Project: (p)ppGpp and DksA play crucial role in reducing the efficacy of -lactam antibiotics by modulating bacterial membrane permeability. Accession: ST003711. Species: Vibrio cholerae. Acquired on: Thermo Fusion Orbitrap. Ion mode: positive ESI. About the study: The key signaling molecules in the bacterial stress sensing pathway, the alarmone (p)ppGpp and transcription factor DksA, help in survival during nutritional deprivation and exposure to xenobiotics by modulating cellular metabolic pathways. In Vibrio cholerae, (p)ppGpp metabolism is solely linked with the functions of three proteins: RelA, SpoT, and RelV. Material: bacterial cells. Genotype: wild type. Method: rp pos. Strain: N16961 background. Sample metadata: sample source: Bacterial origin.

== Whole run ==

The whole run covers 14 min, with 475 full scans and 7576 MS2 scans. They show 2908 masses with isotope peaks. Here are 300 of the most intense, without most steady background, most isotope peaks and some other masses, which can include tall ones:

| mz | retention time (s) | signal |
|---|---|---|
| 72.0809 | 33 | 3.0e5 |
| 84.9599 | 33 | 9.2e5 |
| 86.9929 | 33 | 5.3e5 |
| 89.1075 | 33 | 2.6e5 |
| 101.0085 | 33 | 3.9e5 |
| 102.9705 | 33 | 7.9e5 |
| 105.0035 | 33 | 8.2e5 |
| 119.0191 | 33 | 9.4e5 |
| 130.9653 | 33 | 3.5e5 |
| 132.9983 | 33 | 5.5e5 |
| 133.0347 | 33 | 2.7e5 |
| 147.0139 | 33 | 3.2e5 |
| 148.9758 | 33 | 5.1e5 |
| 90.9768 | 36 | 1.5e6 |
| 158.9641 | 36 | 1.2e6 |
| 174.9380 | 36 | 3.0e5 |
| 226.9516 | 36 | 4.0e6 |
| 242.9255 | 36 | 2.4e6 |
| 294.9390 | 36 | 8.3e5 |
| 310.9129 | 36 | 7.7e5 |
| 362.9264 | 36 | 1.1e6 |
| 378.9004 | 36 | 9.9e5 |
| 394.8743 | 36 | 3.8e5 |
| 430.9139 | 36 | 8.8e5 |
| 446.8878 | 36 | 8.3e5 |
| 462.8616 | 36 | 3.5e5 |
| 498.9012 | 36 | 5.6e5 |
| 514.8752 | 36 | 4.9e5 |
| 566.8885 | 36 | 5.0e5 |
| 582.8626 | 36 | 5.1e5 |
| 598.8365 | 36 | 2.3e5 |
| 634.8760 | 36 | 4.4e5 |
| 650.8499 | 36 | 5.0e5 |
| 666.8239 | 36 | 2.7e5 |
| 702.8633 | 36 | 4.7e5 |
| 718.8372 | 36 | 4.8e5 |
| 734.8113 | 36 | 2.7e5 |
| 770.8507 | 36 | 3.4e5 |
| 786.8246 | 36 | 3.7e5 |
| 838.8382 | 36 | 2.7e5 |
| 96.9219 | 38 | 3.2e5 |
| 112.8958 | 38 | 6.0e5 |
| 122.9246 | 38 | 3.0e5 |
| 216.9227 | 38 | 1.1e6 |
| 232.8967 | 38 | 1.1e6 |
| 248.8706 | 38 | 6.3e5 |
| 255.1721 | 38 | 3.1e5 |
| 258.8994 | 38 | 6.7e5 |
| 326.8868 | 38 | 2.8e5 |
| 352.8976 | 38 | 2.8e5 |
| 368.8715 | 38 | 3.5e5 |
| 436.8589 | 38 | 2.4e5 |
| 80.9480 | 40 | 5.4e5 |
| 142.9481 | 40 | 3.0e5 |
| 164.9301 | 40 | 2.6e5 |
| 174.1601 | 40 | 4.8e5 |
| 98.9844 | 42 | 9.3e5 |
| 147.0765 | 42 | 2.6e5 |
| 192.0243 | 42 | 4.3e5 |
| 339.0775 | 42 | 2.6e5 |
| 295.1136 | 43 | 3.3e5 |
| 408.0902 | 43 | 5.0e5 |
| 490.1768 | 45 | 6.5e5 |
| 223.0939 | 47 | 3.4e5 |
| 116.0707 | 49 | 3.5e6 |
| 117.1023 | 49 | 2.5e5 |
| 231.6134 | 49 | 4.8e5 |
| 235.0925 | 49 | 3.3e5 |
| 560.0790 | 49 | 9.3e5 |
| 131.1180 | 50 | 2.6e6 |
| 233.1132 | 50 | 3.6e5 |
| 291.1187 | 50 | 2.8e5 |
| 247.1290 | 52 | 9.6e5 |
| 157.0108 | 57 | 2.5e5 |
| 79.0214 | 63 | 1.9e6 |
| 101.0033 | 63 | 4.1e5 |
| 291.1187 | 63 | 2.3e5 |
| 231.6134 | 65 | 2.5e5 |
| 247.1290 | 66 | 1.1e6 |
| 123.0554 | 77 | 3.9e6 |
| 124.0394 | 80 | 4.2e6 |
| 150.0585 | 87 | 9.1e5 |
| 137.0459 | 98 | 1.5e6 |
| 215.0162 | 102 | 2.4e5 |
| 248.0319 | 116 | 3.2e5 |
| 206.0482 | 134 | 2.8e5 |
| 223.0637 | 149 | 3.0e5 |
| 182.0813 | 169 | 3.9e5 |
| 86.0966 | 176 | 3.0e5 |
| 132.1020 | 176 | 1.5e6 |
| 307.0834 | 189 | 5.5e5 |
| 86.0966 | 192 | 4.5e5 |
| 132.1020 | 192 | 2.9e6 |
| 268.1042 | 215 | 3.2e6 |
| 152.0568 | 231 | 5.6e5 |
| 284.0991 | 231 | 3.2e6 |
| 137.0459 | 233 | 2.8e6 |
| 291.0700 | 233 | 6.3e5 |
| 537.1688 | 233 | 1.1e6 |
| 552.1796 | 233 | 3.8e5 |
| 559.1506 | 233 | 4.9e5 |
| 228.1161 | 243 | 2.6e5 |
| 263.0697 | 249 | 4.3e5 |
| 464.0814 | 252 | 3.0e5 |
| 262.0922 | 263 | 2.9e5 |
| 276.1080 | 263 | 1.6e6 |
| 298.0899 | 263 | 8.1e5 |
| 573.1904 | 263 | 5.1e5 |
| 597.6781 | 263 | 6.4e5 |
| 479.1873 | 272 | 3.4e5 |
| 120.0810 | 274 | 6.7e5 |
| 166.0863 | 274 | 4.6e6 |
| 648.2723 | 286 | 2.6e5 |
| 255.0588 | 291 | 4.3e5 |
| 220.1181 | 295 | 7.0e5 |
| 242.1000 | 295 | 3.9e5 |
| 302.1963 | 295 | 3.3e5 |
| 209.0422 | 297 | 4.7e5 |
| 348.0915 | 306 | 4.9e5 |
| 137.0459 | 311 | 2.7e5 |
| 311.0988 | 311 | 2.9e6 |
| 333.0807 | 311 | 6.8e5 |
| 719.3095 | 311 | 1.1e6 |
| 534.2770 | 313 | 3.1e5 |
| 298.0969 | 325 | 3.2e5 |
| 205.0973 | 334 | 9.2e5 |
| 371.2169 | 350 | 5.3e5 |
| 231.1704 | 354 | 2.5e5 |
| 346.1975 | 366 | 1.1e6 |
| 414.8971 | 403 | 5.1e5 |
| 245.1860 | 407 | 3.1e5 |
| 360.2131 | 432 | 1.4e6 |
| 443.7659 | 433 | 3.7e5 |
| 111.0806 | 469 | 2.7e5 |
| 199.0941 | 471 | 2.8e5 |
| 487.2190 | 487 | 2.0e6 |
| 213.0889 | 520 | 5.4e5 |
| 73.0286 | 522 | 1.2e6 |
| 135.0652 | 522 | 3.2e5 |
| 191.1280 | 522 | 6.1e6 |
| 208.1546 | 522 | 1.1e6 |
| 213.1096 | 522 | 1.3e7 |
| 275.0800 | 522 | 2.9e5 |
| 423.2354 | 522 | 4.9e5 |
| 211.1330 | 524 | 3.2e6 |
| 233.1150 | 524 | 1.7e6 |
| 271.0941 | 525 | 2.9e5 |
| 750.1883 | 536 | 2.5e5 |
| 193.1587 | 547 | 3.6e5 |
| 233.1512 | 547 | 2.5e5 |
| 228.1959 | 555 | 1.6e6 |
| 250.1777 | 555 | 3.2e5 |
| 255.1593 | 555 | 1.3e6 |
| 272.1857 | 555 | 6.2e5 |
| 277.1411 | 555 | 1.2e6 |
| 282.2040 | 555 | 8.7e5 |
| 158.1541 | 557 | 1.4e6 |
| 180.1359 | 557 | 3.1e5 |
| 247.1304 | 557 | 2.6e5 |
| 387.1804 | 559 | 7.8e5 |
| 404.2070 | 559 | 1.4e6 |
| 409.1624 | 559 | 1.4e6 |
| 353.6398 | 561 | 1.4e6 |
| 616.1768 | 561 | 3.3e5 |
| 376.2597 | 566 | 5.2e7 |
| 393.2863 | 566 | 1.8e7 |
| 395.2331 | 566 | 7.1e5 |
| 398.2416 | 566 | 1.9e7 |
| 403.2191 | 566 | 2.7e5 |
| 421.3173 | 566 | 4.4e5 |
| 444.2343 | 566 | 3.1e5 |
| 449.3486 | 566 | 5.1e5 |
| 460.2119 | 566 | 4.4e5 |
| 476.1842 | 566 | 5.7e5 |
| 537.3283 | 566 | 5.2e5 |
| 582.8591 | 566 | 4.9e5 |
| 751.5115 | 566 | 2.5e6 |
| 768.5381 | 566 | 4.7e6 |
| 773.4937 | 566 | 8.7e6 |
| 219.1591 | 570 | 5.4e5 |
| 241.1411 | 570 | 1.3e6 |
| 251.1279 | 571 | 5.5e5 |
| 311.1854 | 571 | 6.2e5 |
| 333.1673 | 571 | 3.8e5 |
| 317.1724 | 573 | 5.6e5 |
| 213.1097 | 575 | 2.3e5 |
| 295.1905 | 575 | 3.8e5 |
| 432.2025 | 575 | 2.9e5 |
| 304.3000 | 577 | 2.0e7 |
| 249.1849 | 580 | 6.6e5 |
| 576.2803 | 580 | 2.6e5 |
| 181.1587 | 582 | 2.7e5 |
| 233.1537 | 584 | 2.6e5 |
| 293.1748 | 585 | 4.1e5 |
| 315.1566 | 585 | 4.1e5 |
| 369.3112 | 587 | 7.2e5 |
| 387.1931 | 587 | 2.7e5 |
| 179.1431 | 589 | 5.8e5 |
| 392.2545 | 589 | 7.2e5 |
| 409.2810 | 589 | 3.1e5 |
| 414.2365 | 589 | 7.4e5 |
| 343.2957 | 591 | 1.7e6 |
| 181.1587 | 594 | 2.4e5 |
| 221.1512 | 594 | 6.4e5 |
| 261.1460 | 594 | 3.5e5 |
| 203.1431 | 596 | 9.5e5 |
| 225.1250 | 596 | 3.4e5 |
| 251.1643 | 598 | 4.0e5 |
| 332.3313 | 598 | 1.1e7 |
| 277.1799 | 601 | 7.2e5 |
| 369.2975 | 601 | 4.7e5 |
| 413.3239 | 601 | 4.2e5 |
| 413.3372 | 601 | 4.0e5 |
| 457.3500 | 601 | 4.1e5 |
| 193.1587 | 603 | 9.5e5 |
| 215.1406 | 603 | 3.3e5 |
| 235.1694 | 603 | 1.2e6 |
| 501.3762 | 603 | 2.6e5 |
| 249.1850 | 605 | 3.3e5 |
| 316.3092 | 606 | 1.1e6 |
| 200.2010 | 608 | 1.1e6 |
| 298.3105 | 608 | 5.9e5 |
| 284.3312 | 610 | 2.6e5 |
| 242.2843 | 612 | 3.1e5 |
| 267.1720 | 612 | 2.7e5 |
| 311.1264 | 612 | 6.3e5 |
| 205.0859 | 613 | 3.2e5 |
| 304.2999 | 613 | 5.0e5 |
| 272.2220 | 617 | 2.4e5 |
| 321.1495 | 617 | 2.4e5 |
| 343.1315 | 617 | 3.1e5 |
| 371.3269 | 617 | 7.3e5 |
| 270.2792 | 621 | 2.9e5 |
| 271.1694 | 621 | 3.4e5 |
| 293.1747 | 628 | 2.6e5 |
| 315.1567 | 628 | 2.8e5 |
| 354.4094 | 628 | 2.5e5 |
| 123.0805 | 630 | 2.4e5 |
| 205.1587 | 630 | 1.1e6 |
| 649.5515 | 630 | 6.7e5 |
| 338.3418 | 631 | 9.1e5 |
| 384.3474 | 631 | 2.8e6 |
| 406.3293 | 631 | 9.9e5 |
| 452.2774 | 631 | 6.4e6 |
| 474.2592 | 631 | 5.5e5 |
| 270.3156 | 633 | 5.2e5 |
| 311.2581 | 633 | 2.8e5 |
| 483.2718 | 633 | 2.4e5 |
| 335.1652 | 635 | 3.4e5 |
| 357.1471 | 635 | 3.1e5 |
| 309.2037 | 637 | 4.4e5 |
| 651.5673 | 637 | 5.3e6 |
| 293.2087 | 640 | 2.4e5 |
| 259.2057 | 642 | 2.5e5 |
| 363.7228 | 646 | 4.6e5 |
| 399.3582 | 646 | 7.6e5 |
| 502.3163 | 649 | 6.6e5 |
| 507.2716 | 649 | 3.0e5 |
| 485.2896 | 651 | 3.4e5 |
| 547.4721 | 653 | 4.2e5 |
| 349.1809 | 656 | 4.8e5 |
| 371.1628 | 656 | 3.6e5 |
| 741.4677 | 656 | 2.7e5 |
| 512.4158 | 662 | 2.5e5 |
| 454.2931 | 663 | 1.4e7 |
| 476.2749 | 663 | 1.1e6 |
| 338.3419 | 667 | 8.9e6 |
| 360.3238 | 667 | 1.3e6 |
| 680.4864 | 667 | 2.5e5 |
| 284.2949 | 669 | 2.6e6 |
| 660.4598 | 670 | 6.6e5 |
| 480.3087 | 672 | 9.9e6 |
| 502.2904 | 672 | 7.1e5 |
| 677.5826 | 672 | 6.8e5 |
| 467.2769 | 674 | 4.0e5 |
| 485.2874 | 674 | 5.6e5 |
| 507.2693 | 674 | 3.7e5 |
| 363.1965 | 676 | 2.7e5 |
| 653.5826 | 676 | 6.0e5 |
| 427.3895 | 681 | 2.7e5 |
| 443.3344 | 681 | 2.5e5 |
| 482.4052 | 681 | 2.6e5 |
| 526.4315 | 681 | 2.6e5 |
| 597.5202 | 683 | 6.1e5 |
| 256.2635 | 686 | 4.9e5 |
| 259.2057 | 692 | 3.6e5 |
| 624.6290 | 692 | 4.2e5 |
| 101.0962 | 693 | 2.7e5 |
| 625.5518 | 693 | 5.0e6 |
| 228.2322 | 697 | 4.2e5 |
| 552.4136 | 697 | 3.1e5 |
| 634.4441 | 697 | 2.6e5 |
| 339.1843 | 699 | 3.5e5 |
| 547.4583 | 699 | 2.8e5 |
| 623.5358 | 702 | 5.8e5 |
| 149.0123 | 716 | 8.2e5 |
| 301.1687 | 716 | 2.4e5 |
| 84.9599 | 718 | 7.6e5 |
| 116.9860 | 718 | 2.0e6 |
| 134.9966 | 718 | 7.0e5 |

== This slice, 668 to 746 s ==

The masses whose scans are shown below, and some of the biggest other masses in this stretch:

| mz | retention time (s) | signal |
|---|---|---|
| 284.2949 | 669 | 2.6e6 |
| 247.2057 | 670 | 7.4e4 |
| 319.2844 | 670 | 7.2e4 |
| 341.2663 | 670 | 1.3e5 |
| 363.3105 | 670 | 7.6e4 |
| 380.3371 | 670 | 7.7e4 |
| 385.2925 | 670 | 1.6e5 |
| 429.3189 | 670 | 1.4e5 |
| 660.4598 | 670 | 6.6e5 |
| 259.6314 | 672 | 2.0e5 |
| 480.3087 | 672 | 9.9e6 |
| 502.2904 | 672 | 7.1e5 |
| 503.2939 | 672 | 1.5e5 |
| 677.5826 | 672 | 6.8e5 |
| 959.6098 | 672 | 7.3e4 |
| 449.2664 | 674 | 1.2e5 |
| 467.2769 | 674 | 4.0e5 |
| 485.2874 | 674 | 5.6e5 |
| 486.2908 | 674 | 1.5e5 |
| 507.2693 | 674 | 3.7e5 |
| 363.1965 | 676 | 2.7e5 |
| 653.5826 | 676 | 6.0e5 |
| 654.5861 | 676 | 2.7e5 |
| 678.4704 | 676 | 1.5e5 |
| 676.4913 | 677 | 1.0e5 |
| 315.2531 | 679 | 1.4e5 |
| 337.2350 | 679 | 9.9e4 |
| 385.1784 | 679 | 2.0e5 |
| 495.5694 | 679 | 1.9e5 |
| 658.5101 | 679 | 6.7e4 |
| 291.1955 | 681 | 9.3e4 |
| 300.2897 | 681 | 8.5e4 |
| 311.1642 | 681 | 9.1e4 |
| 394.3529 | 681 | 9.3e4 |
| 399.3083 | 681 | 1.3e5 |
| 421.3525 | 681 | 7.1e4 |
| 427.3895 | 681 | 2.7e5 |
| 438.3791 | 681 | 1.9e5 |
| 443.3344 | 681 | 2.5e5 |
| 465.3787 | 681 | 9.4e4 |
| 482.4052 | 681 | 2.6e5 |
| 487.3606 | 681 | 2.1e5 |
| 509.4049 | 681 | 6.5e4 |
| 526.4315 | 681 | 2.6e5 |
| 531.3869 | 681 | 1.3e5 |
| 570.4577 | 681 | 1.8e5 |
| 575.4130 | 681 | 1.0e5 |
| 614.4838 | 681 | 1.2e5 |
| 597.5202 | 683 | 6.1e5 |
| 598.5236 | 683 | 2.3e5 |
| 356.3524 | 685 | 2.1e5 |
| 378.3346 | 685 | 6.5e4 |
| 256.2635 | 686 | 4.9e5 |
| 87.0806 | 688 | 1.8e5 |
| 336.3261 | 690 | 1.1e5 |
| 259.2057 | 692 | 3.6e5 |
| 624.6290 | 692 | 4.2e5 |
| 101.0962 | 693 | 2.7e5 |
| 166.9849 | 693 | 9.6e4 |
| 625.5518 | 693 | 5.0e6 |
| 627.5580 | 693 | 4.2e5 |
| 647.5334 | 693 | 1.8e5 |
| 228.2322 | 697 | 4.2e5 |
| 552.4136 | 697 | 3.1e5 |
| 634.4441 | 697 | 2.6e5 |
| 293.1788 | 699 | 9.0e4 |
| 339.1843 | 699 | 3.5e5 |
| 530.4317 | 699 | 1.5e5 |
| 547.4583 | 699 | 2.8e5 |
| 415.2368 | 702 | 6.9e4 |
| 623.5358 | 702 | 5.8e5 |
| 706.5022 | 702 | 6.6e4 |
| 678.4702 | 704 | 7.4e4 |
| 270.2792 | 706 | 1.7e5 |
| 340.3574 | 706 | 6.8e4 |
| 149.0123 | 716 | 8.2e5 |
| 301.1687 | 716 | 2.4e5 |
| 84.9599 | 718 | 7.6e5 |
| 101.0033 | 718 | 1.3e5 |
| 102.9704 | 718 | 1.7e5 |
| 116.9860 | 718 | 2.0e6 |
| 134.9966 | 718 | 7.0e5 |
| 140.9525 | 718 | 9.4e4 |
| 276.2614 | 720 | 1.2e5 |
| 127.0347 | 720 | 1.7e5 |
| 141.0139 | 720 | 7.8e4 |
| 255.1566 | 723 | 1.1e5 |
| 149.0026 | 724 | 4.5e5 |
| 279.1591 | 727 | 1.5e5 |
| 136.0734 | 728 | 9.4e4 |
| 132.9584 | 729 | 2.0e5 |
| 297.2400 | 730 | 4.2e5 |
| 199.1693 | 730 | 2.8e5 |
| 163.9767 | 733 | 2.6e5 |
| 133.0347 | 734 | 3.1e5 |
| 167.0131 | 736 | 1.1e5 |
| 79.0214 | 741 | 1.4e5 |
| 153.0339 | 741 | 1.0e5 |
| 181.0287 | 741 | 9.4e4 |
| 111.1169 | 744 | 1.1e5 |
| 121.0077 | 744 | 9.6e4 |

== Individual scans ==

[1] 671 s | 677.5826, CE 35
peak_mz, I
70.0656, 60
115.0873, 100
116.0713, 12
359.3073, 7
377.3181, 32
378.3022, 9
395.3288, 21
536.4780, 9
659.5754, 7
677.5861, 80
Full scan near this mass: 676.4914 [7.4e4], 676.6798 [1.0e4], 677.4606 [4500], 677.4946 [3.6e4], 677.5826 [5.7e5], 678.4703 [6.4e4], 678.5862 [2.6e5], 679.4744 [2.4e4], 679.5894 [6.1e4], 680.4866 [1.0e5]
Tentatively CCCCCCCCC=CCCCCCCCC(=O)OC(C=CCCCCCCCC)CCCCCCC(=O)NC(CCCN)C(=O)O or a related isomer (C41H76N2O5, [M+H]+). (p = 0.52).
Peak formulas, by exact mass:
- 677.5861 C41H77N2O5+ (precursor)
- 659.5754 C41H75N2O4+ (H2O lost)
- 395.3288 C23H43N2O3+
- 378.3022 C23H40NO3+
- 377.3181 C23H41N2O2+
- 359.3073 C23H39N2O+
- 116.0713 C5H10NO2+
- 115.0873 C5H11N2O+
- 70.0656 C4H8N+
Chance of each structure for C41H76N2O5 [M+H]+:
- 0.33 CCCCCCCCC=CCCCCCCCC(=O)OC(C=CCCCCCCCC)CCCCCCC(=O)NC(CCCN)C(=O)O
- 0.67 other

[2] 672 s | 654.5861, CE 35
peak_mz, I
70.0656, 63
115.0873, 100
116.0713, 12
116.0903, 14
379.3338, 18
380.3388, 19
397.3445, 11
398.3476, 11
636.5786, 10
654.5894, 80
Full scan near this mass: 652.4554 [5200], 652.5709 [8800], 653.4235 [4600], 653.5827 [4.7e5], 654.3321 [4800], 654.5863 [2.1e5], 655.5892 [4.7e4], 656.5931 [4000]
Ion C39H77N2O5+, likely [M+H]+ of C39H76N2O5; structure open. (p = 0.92) Likely class: Carboxylic acids and derivatives. What was isolated is the M+1 isotope of that ion.

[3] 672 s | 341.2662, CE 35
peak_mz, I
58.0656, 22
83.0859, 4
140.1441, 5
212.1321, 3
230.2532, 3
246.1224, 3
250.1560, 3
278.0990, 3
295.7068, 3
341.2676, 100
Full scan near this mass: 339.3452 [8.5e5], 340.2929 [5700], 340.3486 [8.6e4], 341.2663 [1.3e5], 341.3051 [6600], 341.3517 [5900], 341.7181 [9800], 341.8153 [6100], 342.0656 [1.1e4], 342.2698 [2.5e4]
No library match. No formula scored well. Low-mass fragments fit 140.1441 C9H18N+, 83.0859 C6H11+, 58.0656 C3H8N+.

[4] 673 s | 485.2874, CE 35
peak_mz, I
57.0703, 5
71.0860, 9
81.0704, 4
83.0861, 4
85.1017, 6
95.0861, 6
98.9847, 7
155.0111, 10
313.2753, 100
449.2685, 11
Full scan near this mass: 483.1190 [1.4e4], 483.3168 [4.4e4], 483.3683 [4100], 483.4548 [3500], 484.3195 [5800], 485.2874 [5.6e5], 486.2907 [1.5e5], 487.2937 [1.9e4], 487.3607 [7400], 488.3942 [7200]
Tentative: LPG 16:0 (C22H45O9P, [M+H]+).
Peak formulas, by exact mass:
- 449.2685 C22H42O7P+ (2 H2O lost)
- 313.2753 C19H37O3+ (C3H9O6P lost)
- 155.0111 C3H8O5P+

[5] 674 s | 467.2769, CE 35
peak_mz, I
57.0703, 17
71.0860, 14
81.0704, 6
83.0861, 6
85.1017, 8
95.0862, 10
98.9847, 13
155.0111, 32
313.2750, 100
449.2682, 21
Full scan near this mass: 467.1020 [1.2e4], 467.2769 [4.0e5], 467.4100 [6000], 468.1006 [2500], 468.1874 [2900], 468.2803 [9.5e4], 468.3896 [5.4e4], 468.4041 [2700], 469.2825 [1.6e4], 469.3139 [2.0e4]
Elutes with scan 4, and together they fit one molecule, C22H45O9P, as [M+H]+ there and [M+H-H2O]+ here. That would make the ion C22H44O8P+.
Peak formulas, by exact mass:
- 449.2682 C22H42O7P+ (H2O lost)
- 313.2750 C19H37O3+ (C3H7O5P lost)
- 155.0111 C3H8O5P+
- 98.9847 H4O4P+
- 95.0862 C7H11+
- 85.1017 C6H13+
- 83.0861 C6H11+
- 81.0704 C6H9+
- 71.0860 C5H11+
- 57.0703 C4H9+

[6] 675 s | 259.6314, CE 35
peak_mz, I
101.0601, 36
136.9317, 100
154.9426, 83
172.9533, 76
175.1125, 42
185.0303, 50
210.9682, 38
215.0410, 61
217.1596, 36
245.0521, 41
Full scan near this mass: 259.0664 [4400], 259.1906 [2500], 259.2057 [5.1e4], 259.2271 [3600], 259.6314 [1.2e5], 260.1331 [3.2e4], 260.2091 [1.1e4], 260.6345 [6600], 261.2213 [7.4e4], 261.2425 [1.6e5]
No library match. No formula scored well.

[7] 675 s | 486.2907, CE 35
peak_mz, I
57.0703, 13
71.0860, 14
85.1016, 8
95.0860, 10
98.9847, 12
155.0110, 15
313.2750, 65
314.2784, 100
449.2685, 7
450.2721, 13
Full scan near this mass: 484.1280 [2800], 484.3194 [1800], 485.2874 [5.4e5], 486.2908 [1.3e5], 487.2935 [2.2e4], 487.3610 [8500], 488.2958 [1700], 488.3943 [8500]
The ion is C22H46O9P+. What was isolated is the M+1 isotope of that ion. (p = 0.92)

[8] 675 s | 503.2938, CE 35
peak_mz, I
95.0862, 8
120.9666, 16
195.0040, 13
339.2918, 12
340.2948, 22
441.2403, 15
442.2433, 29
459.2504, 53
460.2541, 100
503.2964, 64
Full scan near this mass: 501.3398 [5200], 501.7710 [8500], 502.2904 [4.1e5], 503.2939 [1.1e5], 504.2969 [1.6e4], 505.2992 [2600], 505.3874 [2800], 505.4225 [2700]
The ion is C23H46NNaO7P+. What was isolated is the M+1 isotope of that ion.

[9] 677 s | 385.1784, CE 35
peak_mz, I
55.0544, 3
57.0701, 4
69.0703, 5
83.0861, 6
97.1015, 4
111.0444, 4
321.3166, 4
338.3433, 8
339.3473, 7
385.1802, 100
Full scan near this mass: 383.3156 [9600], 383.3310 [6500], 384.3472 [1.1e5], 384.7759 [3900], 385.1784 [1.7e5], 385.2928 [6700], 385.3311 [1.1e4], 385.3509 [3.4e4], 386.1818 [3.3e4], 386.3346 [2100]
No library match. No formula scored well. Low-mass fragments fit 111.0444 C6H7O2+, 97.1015 C7H13+, 83.0861 C6H11+, 69.0703 C5H9+, 57.0701 C4H9+, 55.0544 C4H7+.

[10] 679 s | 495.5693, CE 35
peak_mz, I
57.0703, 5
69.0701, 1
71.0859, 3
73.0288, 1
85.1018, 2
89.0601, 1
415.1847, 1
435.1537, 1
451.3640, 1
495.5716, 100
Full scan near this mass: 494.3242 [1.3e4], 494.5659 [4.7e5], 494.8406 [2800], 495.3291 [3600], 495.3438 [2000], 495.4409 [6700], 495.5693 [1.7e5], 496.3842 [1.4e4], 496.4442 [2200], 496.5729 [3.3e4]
Ion formula probably C34H72N+. What was isolated is the M+1 isotope of that ion. (p = 0.81)

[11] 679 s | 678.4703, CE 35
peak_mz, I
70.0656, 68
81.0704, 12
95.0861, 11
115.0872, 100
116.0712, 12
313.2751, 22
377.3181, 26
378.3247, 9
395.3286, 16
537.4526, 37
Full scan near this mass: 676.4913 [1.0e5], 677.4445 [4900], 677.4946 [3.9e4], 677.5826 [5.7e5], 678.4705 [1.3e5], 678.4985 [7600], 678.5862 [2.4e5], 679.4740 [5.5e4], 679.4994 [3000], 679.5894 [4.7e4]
Ion formula probably C35H69NO9P+. Another ion of the same compound would help confirm this. (p = 0.81) The spectrum may be mixed.
Peak formulas, by exact mass:
- 537.4526 C33H61O5+ (C2H8NO4P lost)
- 378.3247 C20H44NO5+
- 313.2751 C19H37O3+
- 116.0712 C5H10NO2+
- 95.0861 C7H11+
- 81.0704 C6H9+
- 70.0656 C4H8N+

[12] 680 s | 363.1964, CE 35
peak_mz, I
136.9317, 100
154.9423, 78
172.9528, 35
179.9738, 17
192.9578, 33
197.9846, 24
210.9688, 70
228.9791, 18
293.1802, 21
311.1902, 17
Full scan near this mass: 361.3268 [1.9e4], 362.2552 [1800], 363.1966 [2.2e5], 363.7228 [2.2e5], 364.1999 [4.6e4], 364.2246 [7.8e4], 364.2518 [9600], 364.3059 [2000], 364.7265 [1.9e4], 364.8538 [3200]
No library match. No formula scored well. The spectrum may be mixed.

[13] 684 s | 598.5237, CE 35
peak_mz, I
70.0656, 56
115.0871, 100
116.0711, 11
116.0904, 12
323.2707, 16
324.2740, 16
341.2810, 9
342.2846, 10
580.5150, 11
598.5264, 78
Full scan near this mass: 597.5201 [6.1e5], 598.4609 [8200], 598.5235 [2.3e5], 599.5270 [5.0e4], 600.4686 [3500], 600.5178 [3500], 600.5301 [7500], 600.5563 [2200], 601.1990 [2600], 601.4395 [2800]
Ion formula probably C35H69N2O5+. What was isolated is the M+1 isotope of that ion. (p = 0.79)

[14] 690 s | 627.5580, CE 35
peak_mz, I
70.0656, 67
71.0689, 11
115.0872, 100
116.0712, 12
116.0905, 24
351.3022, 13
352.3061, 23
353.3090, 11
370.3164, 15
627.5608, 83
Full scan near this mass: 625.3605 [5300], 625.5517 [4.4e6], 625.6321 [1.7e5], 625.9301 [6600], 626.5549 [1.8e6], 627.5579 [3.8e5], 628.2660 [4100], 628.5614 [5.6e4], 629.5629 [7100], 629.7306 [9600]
Tentatively CCCCCCCCCCCCCCCC(=O)OC(CCCCCCCCCCCCC)CC(=O)NC(CCCN)C(=O)O or a related isomer (C37H72N2O5, [M+H]+). What was isolated is the M+2 isotope of that ion. (p = 0.51)

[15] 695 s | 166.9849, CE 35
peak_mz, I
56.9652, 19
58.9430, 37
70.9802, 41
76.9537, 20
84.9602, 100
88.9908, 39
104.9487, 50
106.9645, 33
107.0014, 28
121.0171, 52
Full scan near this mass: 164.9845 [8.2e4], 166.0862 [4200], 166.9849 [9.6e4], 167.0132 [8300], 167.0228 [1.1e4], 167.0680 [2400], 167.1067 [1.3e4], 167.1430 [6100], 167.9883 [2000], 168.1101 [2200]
Likely inorganic or metal-containing ion. (p = 0.80)

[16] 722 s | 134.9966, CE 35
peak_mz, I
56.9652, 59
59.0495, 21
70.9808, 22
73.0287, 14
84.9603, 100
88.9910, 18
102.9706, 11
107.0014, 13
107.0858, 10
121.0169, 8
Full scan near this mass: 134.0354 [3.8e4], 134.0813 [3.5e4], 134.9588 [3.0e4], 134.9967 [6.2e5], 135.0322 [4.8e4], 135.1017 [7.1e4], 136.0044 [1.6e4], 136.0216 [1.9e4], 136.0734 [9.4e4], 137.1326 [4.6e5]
Likely metal adduct ion. (p = 0.85)

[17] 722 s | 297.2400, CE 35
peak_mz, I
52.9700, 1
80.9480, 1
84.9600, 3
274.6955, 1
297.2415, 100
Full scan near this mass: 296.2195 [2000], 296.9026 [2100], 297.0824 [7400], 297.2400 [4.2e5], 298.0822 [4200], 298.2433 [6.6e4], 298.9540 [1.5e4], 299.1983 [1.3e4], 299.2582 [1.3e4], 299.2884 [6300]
The ion is C16H34NaO3+. Another ion of the same compound would help confirm this.

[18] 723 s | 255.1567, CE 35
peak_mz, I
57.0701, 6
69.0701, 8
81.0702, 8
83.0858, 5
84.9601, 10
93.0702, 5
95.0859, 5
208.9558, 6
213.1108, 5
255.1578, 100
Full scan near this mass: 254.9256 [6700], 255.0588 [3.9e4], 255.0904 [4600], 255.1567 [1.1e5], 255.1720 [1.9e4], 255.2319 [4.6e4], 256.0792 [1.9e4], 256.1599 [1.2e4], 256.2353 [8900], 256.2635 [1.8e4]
The ion is C12H24NaO4+. Another ion of the same compound would help confirm this. (p = 0.96) The spectrum may be mixed.
Peak formulas, by exact mass:
- 255.1578 C12H24NaO4+ (precursor)
- 213.1108 C9H18NaO4+ (C3H6 lost)
- 95.0859 C7H11+
- 93.0702 C7H9+
- 83.0858 C6H11+ (C6H13NaO4 lost)
- 81.0702 C6H9+
- 69.0701 C5H9+ (C7H15NaO4 lost)
- 57.0701 C4H9+ (C8H15NaO4 lost)

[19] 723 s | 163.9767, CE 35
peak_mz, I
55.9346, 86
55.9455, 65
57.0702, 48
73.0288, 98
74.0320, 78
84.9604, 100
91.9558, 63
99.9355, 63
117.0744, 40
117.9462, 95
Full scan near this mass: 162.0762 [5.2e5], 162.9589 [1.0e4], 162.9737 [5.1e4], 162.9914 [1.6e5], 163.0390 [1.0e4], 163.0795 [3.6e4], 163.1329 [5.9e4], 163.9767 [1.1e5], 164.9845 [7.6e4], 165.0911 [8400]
Probably not a sample metabolite as such: iron adduct ion, FeC3H8O4+. (p = 0.85)

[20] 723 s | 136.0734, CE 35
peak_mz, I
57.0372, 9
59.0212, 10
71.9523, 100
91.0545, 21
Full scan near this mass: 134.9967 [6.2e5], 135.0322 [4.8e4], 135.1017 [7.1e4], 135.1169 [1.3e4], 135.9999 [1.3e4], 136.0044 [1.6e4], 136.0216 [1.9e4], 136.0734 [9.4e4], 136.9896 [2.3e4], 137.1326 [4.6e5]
The ion is C6H11NNaO+. Another ion of the same compound would help confirm this.

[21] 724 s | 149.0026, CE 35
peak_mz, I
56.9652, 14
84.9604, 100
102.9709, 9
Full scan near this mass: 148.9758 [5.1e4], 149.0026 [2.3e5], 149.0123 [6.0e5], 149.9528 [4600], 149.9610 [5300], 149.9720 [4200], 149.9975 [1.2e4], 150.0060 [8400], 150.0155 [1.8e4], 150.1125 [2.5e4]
Likely inorganic or metal-containing ion. (p = 0.80) The spectrum may be mixed.

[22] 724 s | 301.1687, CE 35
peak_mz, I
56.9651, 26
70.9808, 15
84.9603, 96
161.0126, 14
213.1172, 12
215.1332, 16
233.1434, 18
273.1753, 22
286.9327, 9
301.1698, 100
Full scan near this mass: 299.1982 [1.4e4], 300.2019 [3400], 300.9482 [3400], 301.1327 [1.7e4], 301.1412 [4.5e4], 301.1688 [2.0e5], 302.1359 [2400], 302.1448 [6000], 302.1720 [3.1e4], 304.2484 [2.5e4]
Probably not a sample metabolite as such: calcium adduct ion, CaC14H29O4+. (p = 0.53)

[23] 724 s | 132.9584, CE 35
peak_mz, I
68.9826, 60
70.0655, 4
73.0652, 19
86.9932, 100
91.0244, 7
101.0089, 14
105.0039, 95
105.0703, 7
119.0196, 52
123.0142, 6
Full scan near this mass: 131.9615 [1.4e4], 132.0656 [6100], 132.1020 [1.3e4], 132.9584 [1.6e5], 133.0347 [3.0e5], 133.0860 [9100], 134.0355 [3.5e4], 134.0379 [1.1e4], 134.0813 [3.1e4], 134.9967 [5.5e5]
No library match. No formula scored well. The spectrum may be mixed.

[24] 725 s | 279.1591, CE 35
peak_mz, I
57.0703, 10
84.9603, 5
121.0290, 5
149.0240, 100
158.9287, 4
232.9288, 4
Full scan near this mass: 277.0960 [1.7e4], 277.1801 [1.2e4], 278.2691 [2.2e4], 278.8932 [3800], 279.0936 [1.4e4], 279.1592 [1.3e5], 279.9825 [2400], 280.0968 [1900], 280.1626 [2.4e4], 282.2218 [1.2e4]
[M+H]+ of C16H22O4; probably Dibutyl phthalate, CCCCOC(=O)c1ccccc1C(=O)OCCCC or a near isomer. (p = 0.81).
Peak formulas, by exact mass:
- 149.0240 C8H5O3+ (C8H18O lost)
- 121.0290 C7H5O2+ (C9H18O2 lost)
- 57.0703 C4H9+

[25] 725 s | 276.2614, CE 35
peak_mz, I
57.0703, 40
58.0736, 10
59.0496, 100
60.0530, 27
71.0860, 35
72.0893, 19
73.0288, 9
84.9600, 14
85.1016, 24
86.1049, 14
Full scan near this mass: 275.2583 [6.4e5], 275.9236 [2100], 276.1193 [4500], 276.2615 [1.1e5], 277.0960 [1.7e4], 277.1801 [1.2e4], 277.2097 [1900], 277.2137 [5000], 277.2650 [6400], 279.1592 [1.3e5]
Ion C16H35O3+, likely [M+H]+ of C16H34O3; structure open. What was isolated is the M+1 isotope of that ion. (p = 0.92)

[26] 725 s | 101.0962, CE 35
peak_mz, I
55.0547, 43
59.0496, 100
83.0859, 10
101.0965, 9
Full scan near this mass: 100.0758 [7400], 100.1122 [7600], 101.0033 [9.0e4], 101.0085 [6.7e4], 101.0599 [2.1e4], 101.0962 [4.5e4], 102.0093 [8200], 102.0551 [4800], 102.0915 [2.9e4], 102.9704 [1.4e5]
Ion C6H13O+, likely [M+H]+ of C6H12O; structure open. (p = 0.77) The spectrum may be mixed.
Peak formulas, by exact mass:
- 101.0965 C6H13O+ (precursor)
- 83.0859 C6H11+ (H2O lost)
- 59.0496 C3H7O+ (C3H6 lost)
- 55.0547 C4H7+ (C2H6O lost)
Chance of each structure for C6H12O [M+H]+:
- 0.37 Methyl isobutyl ketone, CC(=O)CC(C)C
- 0.11 2-Methylpentanal, CCCC(C)C=O
- 0.11 4-Hexen-1-ol, (E)-, CC=CCCCO
- 0.41 other

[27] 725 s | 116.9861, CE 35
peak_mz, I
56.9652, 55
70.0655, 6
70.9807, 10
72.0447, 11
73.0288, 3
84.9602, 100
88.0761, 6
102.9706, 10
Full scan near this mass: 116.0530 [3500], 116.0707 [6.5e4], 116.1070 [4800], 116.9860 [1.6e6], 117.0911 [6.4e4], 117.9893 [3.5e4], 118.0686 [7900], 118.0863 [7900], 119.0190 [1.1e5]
Likely inorganic or metal-containing ion. (p = 0.80)

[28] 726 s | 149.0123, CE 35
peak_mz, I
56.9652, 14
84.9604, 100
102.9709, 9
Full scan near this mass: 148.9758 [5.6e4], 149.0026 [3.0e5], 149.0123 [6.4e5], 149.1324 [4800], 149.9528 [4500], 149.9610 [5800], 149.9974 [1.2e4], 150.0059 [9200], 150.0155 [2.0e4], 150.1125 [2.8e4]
Probably not a sample metabolite as such: calcium adduct ion, CaC3H9O4+. (p = 0.96)

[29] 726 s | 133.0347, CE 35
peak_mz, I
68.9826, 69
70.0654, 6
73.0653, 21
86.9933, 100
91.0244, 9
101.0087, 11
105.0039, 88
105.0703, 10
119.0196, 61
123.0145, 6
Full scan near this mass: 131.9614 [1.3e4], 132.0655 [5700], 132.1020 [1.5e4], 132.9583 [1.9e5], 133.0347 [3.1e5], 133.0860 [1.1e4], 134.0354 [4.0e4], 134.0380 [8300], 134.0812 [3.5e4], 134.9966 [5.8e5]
Probably not a sample metabolite as such: magnesium adduct ion, MgC3H9O4+. (p = 0.97)

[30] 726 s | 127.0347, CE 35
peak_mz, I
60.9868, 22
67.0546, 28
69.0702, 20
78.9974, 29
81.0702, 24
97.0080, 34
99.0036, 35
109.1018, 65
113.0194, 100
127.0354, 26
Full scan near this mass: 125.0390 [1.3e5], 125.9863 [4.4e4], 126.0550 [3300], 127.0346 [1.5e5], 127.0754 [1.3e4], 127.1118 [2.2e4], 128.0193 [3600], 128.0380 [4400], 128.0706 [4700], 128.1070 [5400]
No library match. No formula scored well. Neutral losses: C2H4 to 99.0036. Low-mass fragments fit 67.0546 C5H7+.

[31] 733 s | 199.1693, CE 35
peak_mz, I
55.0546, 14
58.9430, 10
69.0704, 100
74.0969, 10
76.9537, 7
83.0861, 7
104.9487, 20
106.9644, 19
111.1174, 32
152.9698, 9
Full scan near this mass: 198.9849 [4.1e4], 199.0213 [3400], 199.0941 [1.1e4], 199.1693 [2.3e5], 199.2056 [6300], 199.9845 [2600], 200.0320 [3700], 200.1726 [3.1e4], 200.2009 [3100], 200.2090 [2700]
The ion is C12H23O2+. (p = 1.00).
Peak formulas, by exact mass:
- 111.1174 C8H15+ (C4H8O2 lost)
- 83.0861 C6H11+ (C6H12O2 lost)
- 69.0704 C5H9+ (C7H14O2 lost)
- 55.0546 C4H7+ (C8H16O2 lost)

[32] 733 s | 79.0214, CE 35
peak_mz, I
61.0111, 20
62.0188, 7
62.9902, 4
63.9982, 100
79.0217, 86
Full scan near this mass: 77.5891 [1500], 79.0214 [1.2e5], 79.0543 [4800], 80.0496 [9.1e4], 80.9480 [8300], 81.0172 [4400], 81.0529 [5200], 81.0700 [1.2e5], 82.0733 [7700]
[M+H]+ of C2H6OS: Dimethyl sulfoxide, C[S+](C)[O-]. (p = 0.90).
Peak formulas, by exact mass:
- 79.0217 C2H7OS+ (precursor)
- 62.9902 CH3OS+ (CH4 lost)
- 61.0111 C2H5S+ (H2O lost)
Chance of each structure for C2H6OS [M+H]+:
- 0.90 Dimethyl sulfoxide, C[S+](C)[O-]
- 0.10 other

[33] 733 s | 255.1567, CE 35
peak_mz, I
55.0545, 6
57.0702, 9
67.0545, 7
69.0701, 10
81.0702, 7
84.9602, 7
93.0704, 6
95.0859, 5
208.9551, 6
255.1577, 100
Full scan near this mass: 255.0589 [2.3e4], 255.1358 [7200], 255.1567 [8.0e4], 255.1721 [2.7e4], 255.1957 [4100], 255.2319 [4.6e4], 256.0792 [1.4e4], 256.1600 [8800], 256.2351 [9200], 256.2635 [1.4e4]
The ion is C12H24NaO4+. Another ion of the same compound would help confirm this. (p = 0.96).
Peak formulas, by exact mass:
- 255.1577 C12H24NaO4+ (precursor)
- 95.0859 C7H11+
- 93.0704 C7H9+
- 81.0702 C6H9+
- 69.0701 C5H9+ (C7H15NaO4 lost)
- 67.0545 C5H7+
- 57.0702 C4H9+ (C8H15NaO4 lost)
- 55.0545 C4H7+

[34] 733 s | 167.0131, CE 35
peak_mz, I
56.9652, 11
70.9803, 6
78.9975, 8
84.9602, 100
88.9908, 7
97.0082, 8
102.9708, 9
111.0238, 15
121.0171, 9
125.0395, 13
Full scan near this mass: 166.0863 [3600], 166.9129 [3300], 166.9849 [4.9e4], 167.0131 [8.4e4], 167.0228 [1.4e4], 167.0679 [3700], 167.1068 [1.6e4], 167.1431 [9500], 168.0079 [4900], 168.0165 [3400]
Probably not a sample metabolite as such: calcium adduct ion, CaC5H7N2O2+. (p = 0.70) The spectrum may be mixed.

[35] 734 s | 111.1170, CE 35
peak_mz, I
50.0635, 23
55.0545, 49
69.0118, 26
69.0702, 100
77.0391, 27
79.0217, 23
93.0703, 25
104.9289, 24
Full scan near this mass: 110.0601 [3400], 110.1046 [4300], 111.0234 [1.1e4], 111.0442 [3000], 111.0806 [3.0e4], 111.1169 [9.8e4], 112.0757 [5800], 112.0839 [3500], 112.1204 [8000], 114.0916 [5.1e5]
The ion is C8H15+. (p = 0.98).
Peak formulas, by exact mass:
- 69.0702 C5H9+ (C3H6 lost)
- 55.0545 C4H7+ (C4H8 lost)
Chance of each structure:
- 0.11 6-methylhepta-1,2-diene, C=C=CCCC(C)C as [M+H]+
- 0.05 1,3-Octadiene, C=CC=CCCCC as [M+H]+
- 0.04 1-Octen-3-ol, C=CC(O)CCCCC as [M+H-H2O]+
- 0.80 other

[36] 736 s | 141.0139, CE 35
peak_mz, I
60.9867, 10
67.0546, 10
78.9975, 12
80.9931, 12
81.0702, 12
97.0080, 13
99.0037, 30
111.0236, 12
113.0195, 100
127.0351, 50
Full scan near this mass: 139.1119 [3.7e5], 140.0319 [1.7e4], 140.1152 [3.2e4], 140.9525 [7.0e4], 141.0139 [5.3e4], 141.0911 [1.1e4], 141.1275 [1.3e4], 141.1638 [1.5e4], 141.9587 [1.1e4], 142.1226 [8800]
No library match. No formula scored well. Neutral losses: CO to 113.0195, C2H2O to 99.0037. The spectrum may be mixed.

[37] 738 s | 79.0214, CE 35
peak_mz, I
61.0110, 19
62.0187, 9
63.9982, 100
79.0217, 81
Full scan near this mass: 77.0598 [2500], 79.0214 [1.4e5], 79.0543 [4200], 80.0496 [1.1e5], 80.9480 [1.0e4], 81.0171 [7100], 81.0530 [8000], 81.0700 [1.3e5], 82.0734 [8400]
[M+H]+ of C2H6OS: Dimethyl sulfoxide, C[S+](C)[O-]. (p = 0.90).
Peak formulas, by exact mass:
- 79.0217 C2H7OS+ (precursor)
- 61.0110 C2H5S+ (H2O lost)
Chance of each structure for C2H6OS [M+H]+:
- 0.90 Dimethyl sulfoxide, C[S+](C)[O-]
- 0.10 other

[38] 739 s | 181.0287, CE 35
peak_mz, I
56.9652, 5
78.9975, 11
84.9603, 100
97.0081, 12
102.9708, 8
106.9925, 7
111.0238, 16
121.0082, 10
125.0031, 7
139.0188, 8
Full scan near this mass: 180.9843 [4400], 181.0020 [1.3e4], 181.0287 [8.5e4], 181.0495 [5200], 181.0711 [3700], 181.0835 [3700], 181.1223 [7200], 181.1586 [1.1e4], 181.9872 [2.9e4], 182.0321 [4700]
Probably not a sample metabolite as such: calcium adduct ion, CaC6H9N2O2+. (p = 0.78)

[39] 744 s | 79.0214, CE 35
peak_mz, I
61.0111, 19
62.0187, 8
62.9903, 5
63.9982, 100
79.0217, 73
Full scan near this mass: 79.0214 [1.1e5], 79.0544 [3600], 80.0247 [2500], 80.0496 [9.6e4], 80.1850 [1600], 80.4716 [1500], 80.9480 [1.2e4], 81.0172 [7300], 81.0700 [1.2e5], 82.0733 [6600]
[M+H]+ of C2H6OS: Dimethyl sulfoxide, C[S+](C)[O-]. (p = 0.90).
Peak formulas, by exact mass:
- 79.0217 C2H7OS+ (precursor)
- 62.9903 CH3OS+ (CH4 lost)
- 61.0111 C2H5S+ (H2O lost)
Chance of each structure for C2H6OS [M+H]+:
- 0.90 Dimethyl sulfoxide, C[S+](C)[O-]
- 0.10 other

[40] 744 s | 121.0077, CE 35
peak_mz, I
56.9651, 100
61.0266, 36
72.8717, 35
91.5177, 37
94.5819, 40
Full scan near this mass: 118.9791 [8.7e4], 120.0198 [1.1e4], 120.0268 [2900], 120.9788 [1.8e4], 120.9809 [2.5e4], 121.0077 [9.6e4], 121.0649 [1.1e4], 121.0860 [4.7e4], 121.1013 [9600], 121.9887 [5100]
Probably not a sample metabolite as such: calcium adduct ion, CaC4H5N2+. A better scan would help confirm this. (p = 0.90) The spectrum may be mixed.

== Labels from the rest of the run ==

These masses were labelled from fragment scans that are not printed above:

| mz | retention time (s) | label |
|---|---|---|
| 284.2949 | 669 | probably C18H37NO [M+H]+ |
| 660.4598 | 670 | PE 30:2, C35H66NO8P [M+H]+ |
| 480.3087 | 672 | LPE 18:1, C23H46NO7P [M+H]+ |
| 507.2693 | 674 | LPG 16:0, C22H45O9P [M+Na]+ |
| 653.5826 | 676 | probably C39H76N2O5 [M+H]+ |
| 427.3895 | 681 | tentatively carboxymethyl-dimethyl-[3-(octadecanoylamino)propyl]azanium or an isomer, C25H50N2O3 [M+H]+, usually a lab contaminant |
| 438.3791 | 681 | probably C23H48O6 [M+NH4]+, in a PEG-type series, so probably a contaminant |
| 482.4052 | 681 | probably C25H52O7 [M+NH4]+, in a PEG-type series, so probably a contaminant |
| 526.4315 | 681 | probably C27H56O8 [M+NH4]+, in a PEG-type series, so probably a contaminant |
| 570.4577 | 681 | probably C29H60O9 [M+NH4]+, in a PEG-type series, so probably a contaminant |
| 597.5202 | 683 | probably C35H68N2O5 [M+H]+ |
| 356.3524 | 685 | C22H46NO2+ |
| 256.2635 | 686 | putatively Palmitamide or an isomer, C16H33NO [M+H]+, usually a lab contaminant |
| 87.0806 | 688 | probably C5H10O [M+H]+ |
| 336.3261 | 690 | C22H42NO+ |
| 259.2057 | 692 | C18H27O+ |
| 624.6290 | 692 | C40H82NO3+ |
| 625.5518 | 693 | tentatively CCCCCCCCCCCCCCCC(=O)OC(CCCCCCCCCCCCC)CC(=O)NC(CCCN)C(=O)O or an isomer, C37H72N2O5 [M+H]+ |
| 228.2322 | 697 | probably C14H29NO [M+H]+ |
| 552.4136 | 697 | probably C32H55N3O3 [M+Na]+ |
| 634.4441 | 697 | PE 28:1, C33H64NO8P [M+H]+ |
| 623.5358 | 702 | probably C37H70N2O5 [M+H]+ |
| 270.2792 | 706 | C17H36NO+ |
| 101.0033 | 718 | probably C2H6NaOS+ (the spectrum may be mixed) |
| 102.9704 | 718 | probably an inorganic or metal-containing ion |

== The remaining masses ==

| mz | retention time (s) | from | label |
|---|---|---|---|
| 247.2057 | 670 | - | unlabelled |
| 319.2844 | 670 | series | probably an ethoxylated polymer, one of a series with steps of C2H4O |
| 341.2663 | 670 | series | probably an ethoxylated polymer, one of a series with steps of C2H4O |
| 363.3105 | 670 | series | probably an ethoxylated polymer, one of a series with steps of C2H4O |
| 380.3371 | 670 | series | probably an ethoxylated polymer, one of a series with steps of C2H4O |
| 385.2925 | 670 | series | probably an ethoxylated polymer, one of a series with steps of C2H4O |
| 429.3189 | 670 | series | probably an ethoxylated polymer, one of a series with steps of C2H4O |
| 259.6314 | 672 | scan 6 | unlabelled |
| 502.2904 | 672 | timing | probably [M+Na]+ of the molecule that gives 480.3087 (LPE 18:1) |
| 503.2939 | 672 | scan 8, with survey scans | probably an isotope peak of 502.2904 |
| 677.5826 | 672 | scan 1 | tentatively CCCCCCCCC=CCCCCCCCC(=O)OC(C=CCCCCCCCC)CCCCCCC(=O)NC(CCCN)C(=O)O or an isomer, C41H76N2O5 [M+H]+ |
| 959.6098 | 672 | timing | probably [2M+H]+ of the molecule that gives 480.3087 (LPE 18:1) |
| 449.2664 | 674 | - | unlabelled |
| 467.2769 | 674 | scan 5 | tentatively C22H44O8P+ |
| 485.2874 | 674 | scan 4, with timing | probably [M+H]+ of the molecule that gives 507.2693 (LPG 16:0) |
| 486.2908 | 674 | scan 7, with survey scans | probably an isotope peak of 485.2874 |
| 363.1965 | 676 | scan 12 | unlabelled |
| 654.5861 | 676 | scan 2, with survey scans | probably an isotope peak of 653.5826 |
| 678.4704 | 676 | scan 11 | tentatively C35H69NO9P+ (the spectrum may be mixed) |
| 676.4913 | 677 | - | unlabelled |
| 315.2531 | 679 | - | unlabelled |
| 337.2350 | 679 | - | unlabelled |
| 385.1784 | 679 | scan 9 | unlabelled |
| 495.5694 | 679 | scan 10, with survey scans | probably an isotope peak of 494.5659 |
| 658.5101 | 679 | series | probably an ethoxylated polymer, one of a series with steps of C2H4O |
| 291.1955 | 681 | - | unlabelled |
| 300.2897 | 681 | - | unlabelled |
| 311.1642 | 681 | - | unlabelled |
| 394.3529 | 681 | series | probably an ethoxylated polymer, one of a series with steps of C2H4O |
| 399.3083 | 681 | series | probably an ethoxylated polymer, one of a series with steps of C2H4O |
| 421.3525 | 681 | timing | probably [M+H]+ of the molecule that gives 438.3791 (C23H48O6), in a PEG-type series, so probably a contaminant |
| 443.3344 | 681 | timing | probably [M+Na]+ of the molecule that gives 438.3791 (C23H48O6), in a PEG-type series, so probably a contaminant |
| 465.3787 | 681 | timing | probably [M+H]+ of the molecule that gives 482.4052 (C25H52O7), in a PEG-type series, so probably a contaminant |
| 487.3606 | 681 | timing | probably [M+Na]+ of the molecule that gives 482.4052 (C25H52O7), in a PEG-type series, so probably a contaminant |
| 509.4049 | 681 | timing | probably [M+H]+ of the molecule that gives 526.4315 (C27H56O8), in a PEG-type series, so probably a contaminant |
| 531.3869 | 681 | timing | probably [M+Na]+ of the molecule that gives 526.4315 (C27H56O8), in a PEG-type series, so probably a contaminant |
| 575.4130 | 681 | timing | probably [M+Na]+ of the molecule that gives 570.4577 (C29H60O9), in a PEG-type series, so probably a contaminant |
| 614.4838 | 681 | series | probably an ethoxylated polymer, one of a series with steps of C2H4O |
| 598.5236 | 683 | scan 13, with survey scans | probably an isotope peak of 597.5202 |
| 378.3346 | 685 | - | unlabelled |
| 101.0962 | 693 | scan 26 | probably C6H12O [M+H]+ (the spectrum may be mixed) |
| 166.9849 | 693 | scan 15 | probably an inorganic or metal-containing ion |
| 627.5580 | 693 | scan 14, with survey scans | probably an isotope peak of 625.5518 |
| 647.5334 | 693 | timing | probably [M+Na]+ of the molecule that gives 625.5518 (C37H72N2O5) |
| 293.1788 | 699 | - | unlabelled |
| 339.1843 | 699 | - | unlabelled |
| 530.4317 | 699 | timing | probably [M+H]+ of the molecule that gives 552.4136 (C32H55N3O3) |
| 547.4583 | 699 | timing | probably [M+NH4]+ of the molecule that gives 552.4136 (C32H55N3O3) |
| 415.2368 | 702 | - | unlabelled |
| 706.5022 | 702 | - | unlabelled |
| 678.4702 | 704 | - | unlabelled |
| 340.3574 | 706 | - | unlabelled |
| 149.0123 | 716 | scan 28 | probably a calcium adduct ion |
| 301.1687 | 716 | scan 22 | probably a calcium adduct ion |
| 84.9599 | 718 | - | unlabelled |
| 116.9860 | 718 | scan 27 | probably an inorganic or metal-containing ion |
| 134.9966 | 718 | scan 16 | probably a metal adduct ion |
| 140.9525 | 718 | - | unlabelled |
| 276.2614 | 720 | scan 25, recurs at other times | perhaps an isotope peak of C16H35O3+ (perhaps background, or a peak's tail) |
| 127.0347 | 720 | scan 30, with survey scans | probably an isotope peak of 125.0390 |
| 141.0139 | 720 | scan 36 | unlabelled |
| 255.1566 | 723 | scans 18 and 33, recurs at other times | probably C12H24NaO4+ (the spectrum may be mixed) (perhaps background, or a peak's tail) |
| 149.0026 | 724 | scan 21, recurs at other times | probably an inorganic or metal-containing ion (perhaps background, or a peak's tail) |
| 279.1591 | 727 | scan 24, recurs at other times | likely Dibutyl phthalate or an isomer, C16H22O4 [M+H]+, usually a lab contaminant (perhaps background, or a peak's tail) |
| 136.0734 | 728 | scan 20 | probably C6H11NNaO+ |
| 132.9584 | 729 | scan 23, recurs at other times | unlabelled (perhaps background, or a peak's tail) |
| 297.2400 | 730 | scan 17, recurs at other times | probably C16H34NaO3+ (perhaps background, or a peak's tail) |
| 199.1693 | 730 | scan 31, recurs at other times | C12H23O2+ (perhaps background, or a peak's tail) |
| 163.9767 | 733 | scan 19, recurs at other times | probably an iron adduct ion (perhaps background, or a peak's tail) |
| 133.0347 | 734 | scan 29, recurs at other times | probably a magnesium adduct ion (perhaps background, or a peak's tail) |
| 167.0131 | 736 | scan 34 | probably a calcium adduct ion |
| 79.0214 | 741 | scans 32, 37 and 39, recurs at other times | Dimethyl sulfoxide, C2H6OS [M+H]+, usually a lab contaminant (perhaps background, or a peak's tail) |
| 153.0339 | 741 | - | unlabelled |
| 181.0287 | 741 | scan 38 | probably a calcium adduct ion |
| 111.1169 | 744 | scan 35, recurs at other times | C8H15+ (perhaps background, or a peak's tail) |
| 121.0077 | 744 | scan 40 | probably a calcium adduct ion |

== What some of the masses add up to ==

- At 672 s, 3 masses probably come from one molecule, LPE 18:1 (C23H46NO7P): 480.3087 [M+H]+, 502.2904 [M+Na]+ and 959.6098 [2M+H]+.
- At 674 s, 2 masses probably come from one molecule, LPG 16:0 (C22H45O9P): 507.2693 [M+Na]+ and 485.2874 [M+H]+.
- At 681 s, 3 masses probably come from one molecule, C25H52O7, in a PEG-type series, so probably a contaminant: 482.4052 [M+NH4]+, 465.3787 [M+H]+ and 487.3606 [M+Na]+.
- At 681 s, 3 masses probably come from one molecule, C27H56O8, in a PEG-type series, so probably a contaminant: 526.4315 [M+NH4]+, 509.4049 [M+H]+ and 531.3869 [M+Na]+.
- At 681 s, 3 masses probably come from one molecule, C23H48O6, in a PEG-type series, so probably a contaminant: 438.3791 [M+NH4]+, 421.3525 [M+H]+ and 443.3344 [M+Na]+.
- At 681 s, 2 masses probably come from one molecule, C29H60O9, in a PEG-type series, so probably a contaminant: 570.4577 [M+NH4]+ and 575.4130 [M+Na]+.
- At 693 s, 2 masses probably come from one molecule, tentatively CCCCCCCCCCCCCCCC(=O)OC(CCCCCCCCCCCCC)CC(=O)NC(CCCN)C(=O)O or an isomer (C37H72N2O5): 625.5518 [M+H]+ and 647.5334 [M+Na]+.
- At 697 s, 3 masses probably come from one molecule, C32H55N3O3: 552.4136 [M+Na]+, 530.4317 [M+H]+ and 547.4583 [M+NH4]+.